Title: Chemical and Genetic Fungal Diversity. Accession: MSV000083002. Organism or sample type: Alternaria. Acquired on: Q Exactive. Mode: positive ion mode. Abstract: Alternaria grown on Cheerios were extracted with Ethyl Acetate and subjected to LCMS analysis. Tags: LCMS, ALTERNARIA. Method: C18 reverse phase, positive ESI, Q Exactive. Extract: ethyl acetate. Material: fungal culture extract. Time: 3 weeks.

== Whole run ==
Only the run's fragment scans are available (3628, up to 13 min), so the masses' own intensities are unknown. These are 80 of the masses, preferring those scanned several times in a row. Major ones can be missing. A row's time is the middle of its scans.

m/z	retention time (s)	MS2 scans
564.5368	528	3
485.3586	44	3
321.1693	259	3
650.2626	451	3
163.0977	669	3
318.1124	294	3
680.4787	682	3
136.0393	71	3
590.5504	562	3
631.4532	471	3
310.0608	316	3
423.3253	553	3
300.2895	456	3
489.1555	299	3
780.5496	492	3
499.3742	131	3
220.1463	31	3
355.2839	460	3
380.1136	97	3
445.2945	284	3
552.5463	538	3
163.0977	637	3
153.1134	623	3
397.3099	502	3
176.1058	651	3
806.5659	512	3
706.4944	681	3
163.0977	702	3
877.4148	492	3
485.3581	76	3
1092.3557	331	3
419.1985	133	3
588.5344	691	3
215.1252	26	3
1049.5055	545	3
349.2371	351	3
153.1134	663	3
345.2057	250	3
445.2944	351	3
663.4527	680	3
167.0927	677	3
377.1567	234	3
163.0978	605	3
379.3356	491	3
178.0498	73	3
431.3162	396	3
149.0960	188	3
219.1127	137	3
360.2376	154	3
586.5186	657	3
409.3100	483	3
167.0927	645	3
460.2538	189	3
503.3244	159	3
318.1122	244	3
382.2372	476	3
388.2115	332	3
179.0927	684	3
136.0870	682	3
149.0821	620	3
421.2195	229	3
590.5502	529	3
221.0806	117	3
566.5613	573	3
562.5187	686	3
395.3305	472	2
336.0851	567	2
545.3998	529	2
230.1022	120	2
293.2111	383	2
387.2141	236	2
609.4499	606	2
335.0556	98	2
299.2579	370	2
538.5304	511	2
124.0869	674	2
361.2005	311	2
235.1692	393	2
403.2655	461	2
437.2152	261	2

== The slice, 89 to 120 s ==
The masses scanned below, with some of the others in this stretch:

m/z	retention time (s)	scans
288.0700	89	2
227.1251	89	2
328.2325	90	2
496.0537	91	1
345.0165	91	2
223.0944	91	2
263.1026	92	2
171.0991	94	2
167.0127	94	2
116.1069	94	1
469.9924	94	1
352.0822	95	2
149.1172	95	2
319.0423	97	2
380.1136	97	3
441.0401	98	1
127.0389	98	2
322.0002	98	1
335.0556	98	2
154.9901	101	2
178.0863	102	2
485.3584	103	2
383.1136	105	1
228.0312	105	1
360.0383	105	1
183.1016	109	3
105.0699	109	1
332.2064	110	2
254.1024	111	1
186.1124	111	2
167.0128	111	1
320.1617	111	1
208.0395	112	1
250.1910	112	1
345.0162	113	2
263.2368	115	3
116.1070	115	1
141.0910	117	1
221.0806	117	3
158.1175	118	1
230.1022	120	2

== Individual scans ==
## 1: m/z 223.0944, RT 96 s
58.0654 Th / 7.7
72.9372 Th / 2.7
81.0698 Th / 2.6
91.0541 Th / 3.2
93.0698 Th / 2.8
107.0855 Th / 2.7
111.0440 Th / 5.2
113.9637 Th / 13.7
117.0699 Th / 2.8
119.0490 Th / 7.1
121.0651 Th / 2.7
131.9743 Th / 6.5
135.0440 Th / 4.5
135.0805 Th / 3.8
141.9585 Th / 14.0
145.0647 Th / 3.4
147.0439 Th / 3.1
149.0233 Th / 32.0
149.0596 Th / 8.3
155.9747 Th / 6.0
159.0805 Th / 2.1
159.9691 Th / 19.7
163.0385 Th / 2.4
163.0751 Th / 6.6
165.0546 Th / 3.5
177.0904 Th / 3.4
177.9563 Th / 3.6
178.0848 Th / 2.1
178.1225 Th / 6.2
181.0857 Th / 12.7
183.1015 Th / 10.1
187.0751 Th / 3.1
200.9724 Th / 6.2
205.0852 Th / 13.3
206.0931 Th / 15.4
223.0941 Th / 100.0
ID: Best ion formula, uncertain: C10H16NaO4+. This ion alone may not settle the call.

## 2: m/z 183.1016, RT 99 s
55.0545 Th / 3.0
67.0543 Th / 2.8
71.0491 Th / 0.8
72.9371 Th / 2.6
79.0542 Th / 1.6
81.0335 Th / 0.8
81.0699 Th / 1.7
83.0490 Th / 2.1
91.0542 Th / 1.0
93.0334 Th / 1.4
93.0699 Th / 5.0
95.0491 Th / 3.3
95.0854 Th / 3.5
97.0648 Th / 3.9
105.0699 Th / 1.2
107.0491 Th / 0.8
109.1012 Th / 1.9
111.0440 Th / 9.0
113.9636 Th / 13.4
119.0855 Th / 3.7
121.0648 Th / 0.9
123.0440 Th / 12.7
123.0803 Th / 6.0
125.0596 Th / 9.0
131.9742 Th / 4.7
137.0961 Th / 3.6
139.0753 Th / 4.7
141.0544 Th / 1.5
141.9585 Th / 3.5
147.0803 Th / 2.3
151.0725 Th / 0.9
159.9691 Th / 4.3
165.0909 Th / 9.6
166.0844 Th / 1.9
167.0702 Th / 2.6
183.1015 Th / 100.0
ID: Ion C10H15O3+, likely [M+H]+ of C10H14O3; structure open.
Assigned peaks: 55.0545 = C4H7+ | 67.0543 = C5H7+ | 71.0491 = C4H7O+ | 79.0542 = C6H7+ | 81.0335 = C5H5O+ | 81.0699 = C6H9+ | 83.0490 = C5H7O+ | 91.0542 = C7H7+ | 93.0334 = C6H5O+ | 93.0699 = C7H9+ | 95.0491 = C6H7O+ | 95.0854 = C7H11+ | 97.0648 = C6H9O+ | 105.0699 = C8H9+ | 107.0491 = C7H7O+ | 109.1012 = C8H13+ | 111.0440 = C6H7O2+ | 119.0855 = C9H11+ | 121.0648 = C8H9O+ | 123.0440 = C7H7O2+ | 123.0803 = C8H11O+ | 125.0596 = C7H9O2+ | 137.0961 = C9H13O+ | 139.0753 = C8H11O2+ | 141.0544 = C7H9O3+ | 147.0803 = C10H11O+ | 165.0909 = C10H13O2+ | 167.0702 = C9H11O3+ | 183.1015 = C10H15O3+ (precursor)

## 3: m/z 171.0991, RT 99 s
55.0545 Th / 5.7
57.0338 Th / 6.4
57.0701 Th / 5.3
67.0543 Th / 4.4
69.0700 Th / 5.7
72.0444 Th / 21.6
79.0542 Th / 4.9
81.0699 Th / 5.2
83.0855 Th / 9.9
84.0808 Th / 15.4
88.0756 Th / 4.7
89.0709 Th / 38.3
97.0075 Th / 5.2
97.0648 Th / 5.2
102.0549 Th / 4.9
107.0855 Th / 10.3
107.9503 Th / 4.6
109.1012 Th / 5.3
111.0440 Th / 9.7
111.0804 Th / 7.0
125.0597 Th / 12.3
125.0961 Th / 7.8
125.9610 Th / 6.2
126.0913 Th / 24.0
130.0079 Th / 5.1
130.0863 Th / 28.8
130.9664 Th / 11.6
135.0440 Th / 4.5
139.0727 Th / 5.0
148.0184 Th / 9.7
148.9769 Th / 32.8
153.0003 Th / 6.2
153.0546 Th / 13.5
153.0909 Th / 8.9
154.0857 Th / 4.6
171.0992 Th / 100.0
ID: Mass differences fit CH4O to 139.0727. Small ions: 130.0863 C6H12NO2+, 126.0913 C7H12NO+, 125.0597 C7H9O2+, 111.0440 C6H7O2+, 102.0549 C4H8NO2+, 97.0648 C6H9O+, 57.0701 C4H9+.

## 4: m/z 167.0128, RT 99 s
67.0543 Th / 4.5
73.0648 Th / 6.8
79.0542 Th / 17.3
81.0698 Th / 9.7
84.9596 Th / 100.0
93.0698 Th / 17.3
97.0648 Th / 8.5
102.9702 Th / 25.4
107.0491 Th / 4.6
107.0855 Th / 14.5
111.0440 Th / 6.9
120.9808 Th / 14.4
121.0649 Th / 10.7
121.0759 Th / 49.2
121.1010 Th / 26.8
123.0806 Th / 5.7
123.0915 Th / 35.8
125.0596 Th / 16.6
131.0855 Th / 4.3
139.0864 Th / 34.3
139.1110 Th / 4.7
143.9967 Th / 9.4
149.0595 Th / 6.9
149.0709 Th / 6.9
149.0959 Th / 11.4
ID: Reads as inorganic or metal-containing ion. A better scan would help confirm this.

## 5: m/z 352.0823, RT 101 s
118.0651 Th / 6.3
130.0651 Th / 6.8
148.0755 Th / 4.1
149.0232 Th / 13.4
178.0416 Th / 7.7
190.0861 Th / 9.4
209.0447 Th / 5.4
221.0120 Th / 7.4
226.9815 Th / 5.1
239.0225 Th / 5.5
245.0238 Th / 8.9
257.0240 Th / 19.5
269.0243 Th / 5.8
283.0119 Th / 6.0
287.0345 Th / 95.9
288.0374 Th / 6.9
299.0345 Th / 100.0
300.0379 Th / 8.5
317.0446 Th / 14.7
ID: [M+NH4]+ of C13H16Cl2N2O4; best candidate, uncertain: CC(=O)Nc1ccc(C(O)C(CO)NC(=O)C(Cl)Cl)cc1. Class: Benzene and substituted derivatives.
Ranked candidates for C13H16Cl2N2O4 [M+NH4]+: 0.66 CC(=O)Nc1ccc(C(O)C(CO)NC(=O)C(Cl)Cl)cc1 | 0.03 CC(=O)Nc1cccc(C(O)C(CO)NC(=O)C(Cl)Cl)c1 (in silico) | 0.31 not listed
Assigned peaks: 118.0651 = C8H8N+ | 130.0651 = C9H8N+ | 148.0755 = C9H10NO+ | 149.0232 = C8H5O3+ | 178.0416 = C10H9ClN+ | 190.0861 = C11H12NO2+ | 245.0238 = C10H11Cl2N2O+ | 257.0240 = C11H11Cl2N2O+ | 269.0243 = C12H11Cl2N2O+ | 287.0345 = C12H13Cl2N2O2+ | 299.0345 = C13H13Cl2N2O2+ | 317.0446 = C13H15Cl2N2O3+

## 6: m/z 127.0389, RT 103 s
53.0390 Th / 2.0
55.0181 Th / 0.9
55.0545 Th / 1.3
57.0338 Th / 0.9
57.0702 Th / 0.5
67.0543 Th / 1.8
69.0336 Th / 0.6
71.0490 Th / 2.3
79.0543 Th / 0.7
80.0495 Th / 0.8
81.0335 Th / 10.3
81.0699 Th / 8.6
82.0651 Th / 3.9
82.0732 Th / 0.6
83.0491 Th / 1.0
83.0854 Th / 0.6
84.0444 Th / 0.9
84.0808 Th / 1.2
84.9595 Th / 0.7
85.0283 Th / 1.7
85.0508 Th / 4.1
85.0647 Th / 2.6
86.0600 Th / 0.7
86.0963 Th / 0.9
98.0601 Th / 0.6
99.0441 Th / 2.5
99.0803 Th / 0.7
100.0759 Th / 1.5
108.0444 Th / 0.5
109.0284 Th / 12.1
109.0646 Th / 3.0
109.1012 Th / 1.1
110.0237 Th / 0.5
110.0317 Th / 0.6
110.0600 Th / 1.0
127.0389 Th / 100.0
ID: Mass differences fit H2O to 109.0284, CO to 99.0441, CH2O2 to 81.0335, C2H2O3 to 53.0390. Small ions: 109.0284 C6H5O2+, 99.0441 C5H7O2+, 85.0283 C4H5O2+, 83.0491 C5H7O+, 81.0335 C5H5O+, 79.0543 C6H7+, 71.0490 C4H7O+, 67.0543 C5H7+, 57.0338 C3H5O+, 55.0545 C4H7+, 55.0181 C3H3O+, 53.0390 C4H5+.

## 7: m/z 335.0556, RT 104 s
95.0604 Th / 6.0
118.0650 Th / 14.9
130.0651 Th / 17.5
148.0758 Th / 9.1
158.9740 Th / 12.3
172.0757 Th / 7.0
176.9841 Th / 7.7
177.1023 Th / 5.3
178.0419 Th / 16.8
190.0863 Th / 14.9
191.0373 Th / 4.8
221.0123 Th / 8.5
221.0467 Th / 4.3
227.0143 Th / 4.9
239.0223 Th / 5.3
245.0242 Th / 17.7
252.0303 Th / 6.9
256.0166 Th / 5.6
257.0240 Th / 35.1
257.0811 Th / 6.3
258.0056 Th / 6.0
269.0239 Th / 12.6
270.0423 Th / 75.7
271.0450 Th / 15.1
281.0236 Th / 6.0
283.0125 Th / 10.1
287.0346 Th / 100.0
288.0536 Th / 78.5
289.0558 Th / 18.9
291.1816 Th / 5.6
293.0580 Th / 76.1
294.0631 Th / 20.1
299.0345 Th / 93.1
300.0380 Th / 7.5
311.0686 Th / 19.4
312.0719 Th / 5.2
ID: Appears at about the same time as scan 5, and together they fit one molecule, C13H16Cl2N2O4, as [M+NH4]+ there and [M+H]+ here. The ion is then C13H17Cl2N2O4+.
Ranked candidates for C13H16Cl2N2O4 [M+H]+: 0.50 CC(=O)Nc1ccc(C(O)C(CO)NC(=O)C(Cl)Cl)cc1 | 0.50 not listed
Assigned peaks: 95.0604 = C5H7N2+ | 118.0650 = C8H8N+ | 130.0651 = C9H8N+ | 148.0758 = C9H10NO+ | 172.0757 = C11H10NO+ | 177.1023 = C10H13N2O+ | 178.0419 = C10H9ClN+ | 190.0863 = C11H12NO2+ | 191.0373 = C10H8ClN2+ | 221.0123 = C9H11Cl2O2+ | 221.0467 = C11H10ClN2O+ | 227.0143 = C10H9Cl2N2+ | 239.0223 = C10H8ClN2O3+ | 245.0242 = C10H11Cl2N2O+ | 257.0240 = C11H11Cl2N2O+ | 269.0239 = C12H11Cl2N2O+ | 281.0236 = C13H11Cl2N2O+ | 287.0346 = C12H13Cl2N2O2+ | 293.0580 = C12H17Cl2NO3+• | 299.0345 = C13H13Cl2N2O2+

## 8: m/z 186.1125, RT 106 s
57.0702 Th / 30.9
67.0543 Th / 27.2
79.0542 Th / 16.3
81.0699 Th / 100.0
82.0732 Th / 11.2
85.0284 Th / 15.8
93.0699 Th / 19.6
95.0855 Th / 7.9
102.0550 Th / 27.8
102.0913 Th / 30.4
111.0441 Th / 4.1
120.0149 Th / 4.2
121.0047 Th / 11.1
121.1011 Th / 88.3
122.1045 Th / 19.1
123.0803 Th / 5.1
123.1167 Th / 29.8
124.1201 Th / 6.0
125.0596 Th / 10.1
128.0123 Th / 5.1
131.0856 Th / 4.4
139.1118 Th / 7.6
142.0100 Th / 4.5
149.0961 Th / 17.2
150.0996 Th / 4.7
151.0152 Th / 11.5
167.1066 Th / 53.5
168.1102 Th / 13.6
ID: The ion is C9H16NO3+. A better scan would help confirm this.
Assigned peaks: 57.0702 = C4H9+ | 67.0543 = C5H7+ | 79.0542 = C6H7+ | 81.0699 = C6H9+ | 85.0284 = C4H5O2+ | 93.0699 = C7H9+ | 95.0855 = C7H11+ | 102.0550 = C4H8NO2+ | 102.0913 = C5H12NO+ | 111.0441 = C6H7O2+ | 123.0803 = C8H11O+ | 125.0596 = C7H9O2+

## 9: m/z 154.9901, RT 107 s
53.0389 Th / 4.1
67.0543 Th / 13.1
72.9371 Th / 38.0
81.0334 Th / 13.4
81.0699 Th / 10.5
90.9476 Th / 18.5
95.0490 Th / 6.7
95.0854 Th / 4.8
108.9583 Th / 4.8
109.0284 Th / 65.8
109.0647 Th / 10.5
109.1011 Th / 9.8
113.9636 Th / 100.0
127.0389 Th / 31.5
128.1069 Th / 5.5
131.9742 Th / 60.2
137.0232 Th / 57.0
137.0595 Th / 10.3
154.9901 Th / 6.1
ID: Reads as iron adduct ion (FeC4H7N2O+).

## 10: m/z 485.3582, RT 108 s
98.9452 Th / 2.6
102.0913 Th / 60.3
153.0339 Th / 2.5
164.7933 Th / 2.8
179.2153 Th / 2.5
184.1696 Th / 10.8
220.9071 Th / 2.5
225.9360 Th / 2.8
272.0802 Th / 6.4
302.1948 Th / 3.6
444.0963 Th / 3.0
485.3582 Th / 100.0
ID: [M+H]+ of C26H48N2O6; best candidate, uncertain: CC1(C)CC(OC(=O)CCC(=O)OC2CC(C)(C)N(CCO)C(C)(C)C2)CC(C)(C)N1CCO.
Ranked candidates for C26H48N2O6 [M+H]+: 0.68 CC1(C)CC(OC(=O)CCC(=O)OC2CC(C)(C)N(CCO)C(C)(C)C2)CC(C)(C)N1CCO | 0.04 CCON1C(C)(C)CC(OC(=O)CCC(=O)OC2CC(C)(C)N(OCC)C(C)(C)C2)CC1(C)C | 0.28 not listed
Assigned peaks: 102.0913 = C5H12NO+ | 184.1696 = C11H22NO+ | 485.3582 = C26H49N2O6+ (precursor)

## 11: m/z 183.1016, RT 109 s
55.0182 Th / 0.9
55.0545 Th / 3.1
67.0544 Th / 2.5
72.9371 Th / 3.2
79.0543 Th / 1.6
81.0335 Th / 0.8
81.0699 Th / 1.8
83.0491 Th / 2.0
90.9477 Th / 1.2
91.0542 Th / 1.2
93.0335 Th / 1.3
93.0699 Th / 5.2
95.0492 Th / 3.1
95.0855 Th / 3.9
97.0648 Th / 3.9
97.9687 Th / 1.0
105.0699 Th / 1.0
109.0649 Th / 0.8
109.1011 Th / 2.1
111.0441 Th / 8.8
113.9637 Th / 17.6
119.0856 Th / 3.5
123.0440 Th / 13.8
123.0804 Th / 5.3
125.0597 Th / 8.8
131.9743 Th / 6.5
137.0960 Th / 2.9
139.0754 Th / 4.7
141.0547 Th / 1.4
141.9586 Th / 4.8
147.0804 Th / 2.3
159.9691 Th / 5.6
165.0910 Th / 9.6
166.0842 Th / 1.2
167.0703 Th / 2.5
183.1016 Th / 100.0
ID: Ion C10H15O3+, likely [M+H]+ of C10H14O3; structure open.
Assigned peaks: 55.0182 = C3H3O+ | 55.0545 = C4H7+ | 67.0544 = C5H7+ | 79.0543 = C6H7+ | 81.0335 = C5H5O+ | 81.0699 = C6H9+ | 83.0491 = C5H7O+ | 91.0542 = C7H7+ | 93.0335 = C6H5O+ | 93.0699 = C7H9+ | 95.0492 = C6H7O+ | 95.0855 = C7H11+ | 97.0648 = C6H9O+ | 105.0699 = C8H9+ | 109.0649 = C7H9O+ | 109.1011 = C8H13+ | 111.0441 = C6H7O2+ | 119.0856 = C9H11+ | 123.0440 = C7H7O2+ | 123.0804 = C8H11O+ | 125.0597 = C7H9O2+ | 137.0960 = C9H13O+ | 139.0754 = C8H11O2+ | 141.0547 = C7H9O3+ | 147.0804 = C10H11O+ | 165.0910 = C10H13O2+ | 167.0703 = C9H11O3+ | 183.1016 = C10H15O3+ (precursor)

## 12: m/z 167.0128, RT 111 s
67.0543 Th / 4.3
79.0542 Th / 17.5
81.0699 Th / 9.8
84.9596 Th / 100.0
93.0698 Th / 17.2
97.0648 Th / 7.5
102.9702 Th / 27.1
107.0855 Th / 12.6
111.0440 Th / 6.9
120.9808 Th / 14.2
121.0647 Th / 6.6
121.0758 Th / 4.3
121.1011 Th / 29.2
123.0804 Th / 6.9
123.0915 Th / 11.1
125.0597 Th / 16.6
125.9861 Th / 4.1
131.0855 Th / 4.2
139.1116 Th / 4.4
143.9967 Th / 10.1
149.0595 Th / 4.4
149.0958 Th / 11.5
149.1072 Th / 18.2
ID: Reads as calcium adduct ion (CaC5H7N2O2+). A better scan would help confirm this.

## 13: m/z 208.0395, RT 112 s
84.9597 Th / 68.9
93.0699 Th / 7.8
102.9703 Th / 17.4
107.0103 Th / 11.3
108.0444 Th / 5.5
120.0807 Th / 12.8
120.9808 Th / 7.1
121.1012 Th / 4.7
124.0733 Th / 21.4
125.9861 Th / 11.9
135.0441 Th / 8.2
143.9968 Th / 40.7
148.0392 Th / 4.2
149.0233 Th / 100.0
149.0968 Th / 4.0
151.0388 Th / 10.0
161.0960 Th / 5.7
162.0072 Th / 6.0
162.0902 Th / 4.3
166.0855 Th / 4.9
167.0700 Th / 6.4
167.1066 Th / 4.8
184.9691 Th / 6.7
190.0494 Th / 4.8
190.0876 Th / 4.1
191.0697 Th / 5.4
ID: Not annotated.

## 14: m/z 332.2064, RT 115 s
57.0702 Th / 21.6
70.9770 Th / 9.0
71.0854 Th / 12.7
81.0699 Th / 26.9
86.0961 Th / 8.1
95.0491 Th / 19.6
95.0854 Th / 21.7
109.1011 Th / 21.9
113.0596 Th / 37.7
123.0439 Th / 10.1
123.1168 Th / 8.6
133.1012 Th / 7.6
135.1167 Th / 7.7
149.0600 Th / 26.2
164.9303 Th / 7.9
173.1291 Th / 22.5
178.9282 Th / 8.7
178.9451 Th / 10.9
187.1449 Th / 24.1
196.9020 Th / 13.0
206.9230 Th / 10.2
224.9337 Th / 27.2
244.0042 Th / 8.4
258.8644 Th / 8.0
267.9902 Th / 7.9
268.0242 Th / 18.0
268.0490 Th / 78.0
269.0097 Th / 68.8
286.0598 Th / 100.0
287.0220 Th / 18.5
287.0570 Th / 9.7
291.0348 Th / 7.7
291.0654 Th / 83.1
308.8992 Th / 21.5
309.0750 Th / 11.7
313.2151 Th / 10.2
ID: Best ion formula, uncertain: C16H30NO6+. A better scan would help confirm this. Some main peaks are unassigned, so the spectrum may be mixed.

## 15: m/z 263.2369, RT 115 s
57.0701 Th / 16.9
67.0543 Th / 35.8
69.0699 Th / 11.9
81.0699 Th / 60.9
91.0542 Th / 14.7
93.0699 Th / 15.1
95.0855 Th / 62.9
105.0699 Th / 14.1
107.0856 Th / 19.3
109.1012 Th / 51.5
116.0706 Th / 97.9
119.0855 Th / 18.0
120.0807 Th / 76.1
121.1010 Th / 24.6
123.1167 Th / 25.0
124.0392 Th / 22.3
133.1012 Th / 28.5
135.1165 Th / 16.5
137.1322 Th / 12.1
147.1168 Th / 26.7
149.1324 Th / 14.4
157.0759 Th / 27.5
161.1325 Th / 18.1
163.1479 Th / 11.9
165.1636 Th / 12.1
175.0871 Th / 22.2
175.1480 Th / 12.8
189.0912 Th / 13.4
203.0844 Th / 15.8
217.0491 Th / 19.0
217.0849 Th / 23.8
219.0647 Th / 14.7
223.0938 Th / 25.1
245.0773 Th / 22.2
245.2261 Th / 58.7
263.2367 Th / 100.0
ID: Mass differences fit H2O to 245.2261. Small ions: 165.1636 C12H21+, 163.1479 C12H19+, 161.1325 C12H17+, 149.1324 C11H17+, 147.1168 C11H15+, 137.1322 C10H17+, 135.1165 C10H15+, 133.1012 C10H13+, 123.1167 C9H15+, 119.0855 C9H11+, 109.1012 C8H13+, 107.0856 C8H11+, 105.0699 C8H9+, 95.0855 C7H11+, 93.0699 C7H9+, 91.0542 C7H7+, 81.0699 C6H9+, 69.0699 C5H9+, 67.0543 C5H7+, 57.0701 C4H9+.

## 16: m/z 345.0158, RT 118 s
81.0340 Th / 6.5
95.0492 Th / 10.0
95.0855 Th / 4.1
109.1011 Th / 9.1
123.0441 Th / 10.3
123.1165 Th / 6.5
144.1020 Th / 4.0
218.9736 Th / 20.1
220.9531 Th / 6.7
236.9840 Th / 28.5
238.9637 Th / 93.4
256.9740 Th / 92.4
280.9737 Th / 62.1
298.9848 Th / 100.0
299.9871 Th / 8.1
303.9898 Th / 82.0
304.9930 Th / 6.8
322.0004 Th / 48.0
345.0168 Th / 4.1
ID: Reads as inorganic or metal-containing ion.

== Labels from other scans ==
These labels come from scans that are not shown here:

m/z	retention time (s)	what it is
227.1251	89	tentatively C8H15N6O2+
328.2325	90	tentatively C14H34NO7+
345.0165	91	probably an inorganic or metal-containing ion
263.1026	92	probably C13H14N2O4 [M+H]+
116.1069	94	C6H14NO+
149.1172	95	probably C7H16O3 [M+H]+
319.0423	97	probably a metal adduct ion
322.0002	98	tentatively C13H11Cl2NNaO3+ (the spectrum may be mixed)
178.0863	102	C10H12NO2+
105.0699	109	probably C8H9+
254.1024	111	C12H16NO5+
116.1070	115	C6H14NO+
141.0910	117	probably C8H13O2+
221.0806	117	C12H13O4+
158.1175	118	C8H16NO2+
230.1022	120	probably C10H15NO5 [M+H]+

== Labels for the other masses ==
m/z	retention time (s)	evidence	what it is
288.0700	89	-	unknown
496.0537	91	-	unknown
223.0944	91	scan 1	tentatively C10H16NaO4+
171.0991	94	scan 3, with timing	probably [M+Na]+ of the molecule that gives 149.1172 (C7H16O3)
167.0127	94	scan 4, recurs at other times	probably an inorganic or metal-containing ion (perhaps background, or a peak's tail)
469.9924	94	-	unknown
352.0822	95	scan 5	tentatively CC(=O)Nc1ccc(C(O)C(CO)NC(=O)C(Cl)Cl)cc1, C13H16Cl2N2O4 [M+NH4]+
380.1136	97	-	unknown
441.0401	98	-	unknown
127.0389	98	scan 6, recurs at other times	unknown (perhaps background, or a peak's tail)
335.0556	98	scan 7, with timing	probably [M+H]+ of the molecule that gives 352.0822 (tentatively CC(=O)Nc1ccc(C(O)C(CO)NC(=O)C(Cl)Cl)cc1)
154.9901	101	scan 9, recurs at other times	probably an iron adduct ion (perhaps background, or a peak's tail)
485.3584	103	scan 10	tentatively CC1(C)CC(OC(=O)CCC(=O)OC2CC(C)(C)N(CCO)C(C)(C)C2)CC(C)(C)N1CCO, C26H48N2O6 [M+H]+, usually a lab contaminant
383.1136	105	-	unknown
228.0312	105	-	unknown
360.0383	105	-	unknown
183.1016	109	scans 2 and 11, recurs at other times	probably C10H14O3 [M+H]+ (perhaps background, or a peak's tail)
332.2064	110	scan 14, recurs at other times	tentatively C16H30NO6+ (the spectrum may be mixed) (perhaps background, or a peak's tail)
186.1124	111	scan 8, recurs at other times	probably C9H16NO3+ (perhaps background, or a peak's tail)
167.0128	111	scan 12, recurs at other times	probably a calcium adduct ion (perhaps background, or a peak's tail)
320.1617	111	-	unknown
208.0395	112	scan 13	unknown
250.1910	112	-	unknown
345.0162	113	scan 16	probably an inorganic or metal-containing ion
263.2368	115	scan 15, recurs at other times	unknown (perhaps background, or a peak's tail)

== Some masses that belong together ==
- At 95 s, 2 masses probably come from one molecule, tentatively CC(=O)Nc1ccc(C(O)C(CO)NC(=O)C(Cl)Cl)cc1 (C13H16Cl2N2O4): 352.0822 [M+NH4]+ and 335.0556 [M+H]+.
- At 95 s, 2 masses probably come from one molecule, C7H16O3: 149.1172 [M+H]+ and 171.0991 [M+Na]+.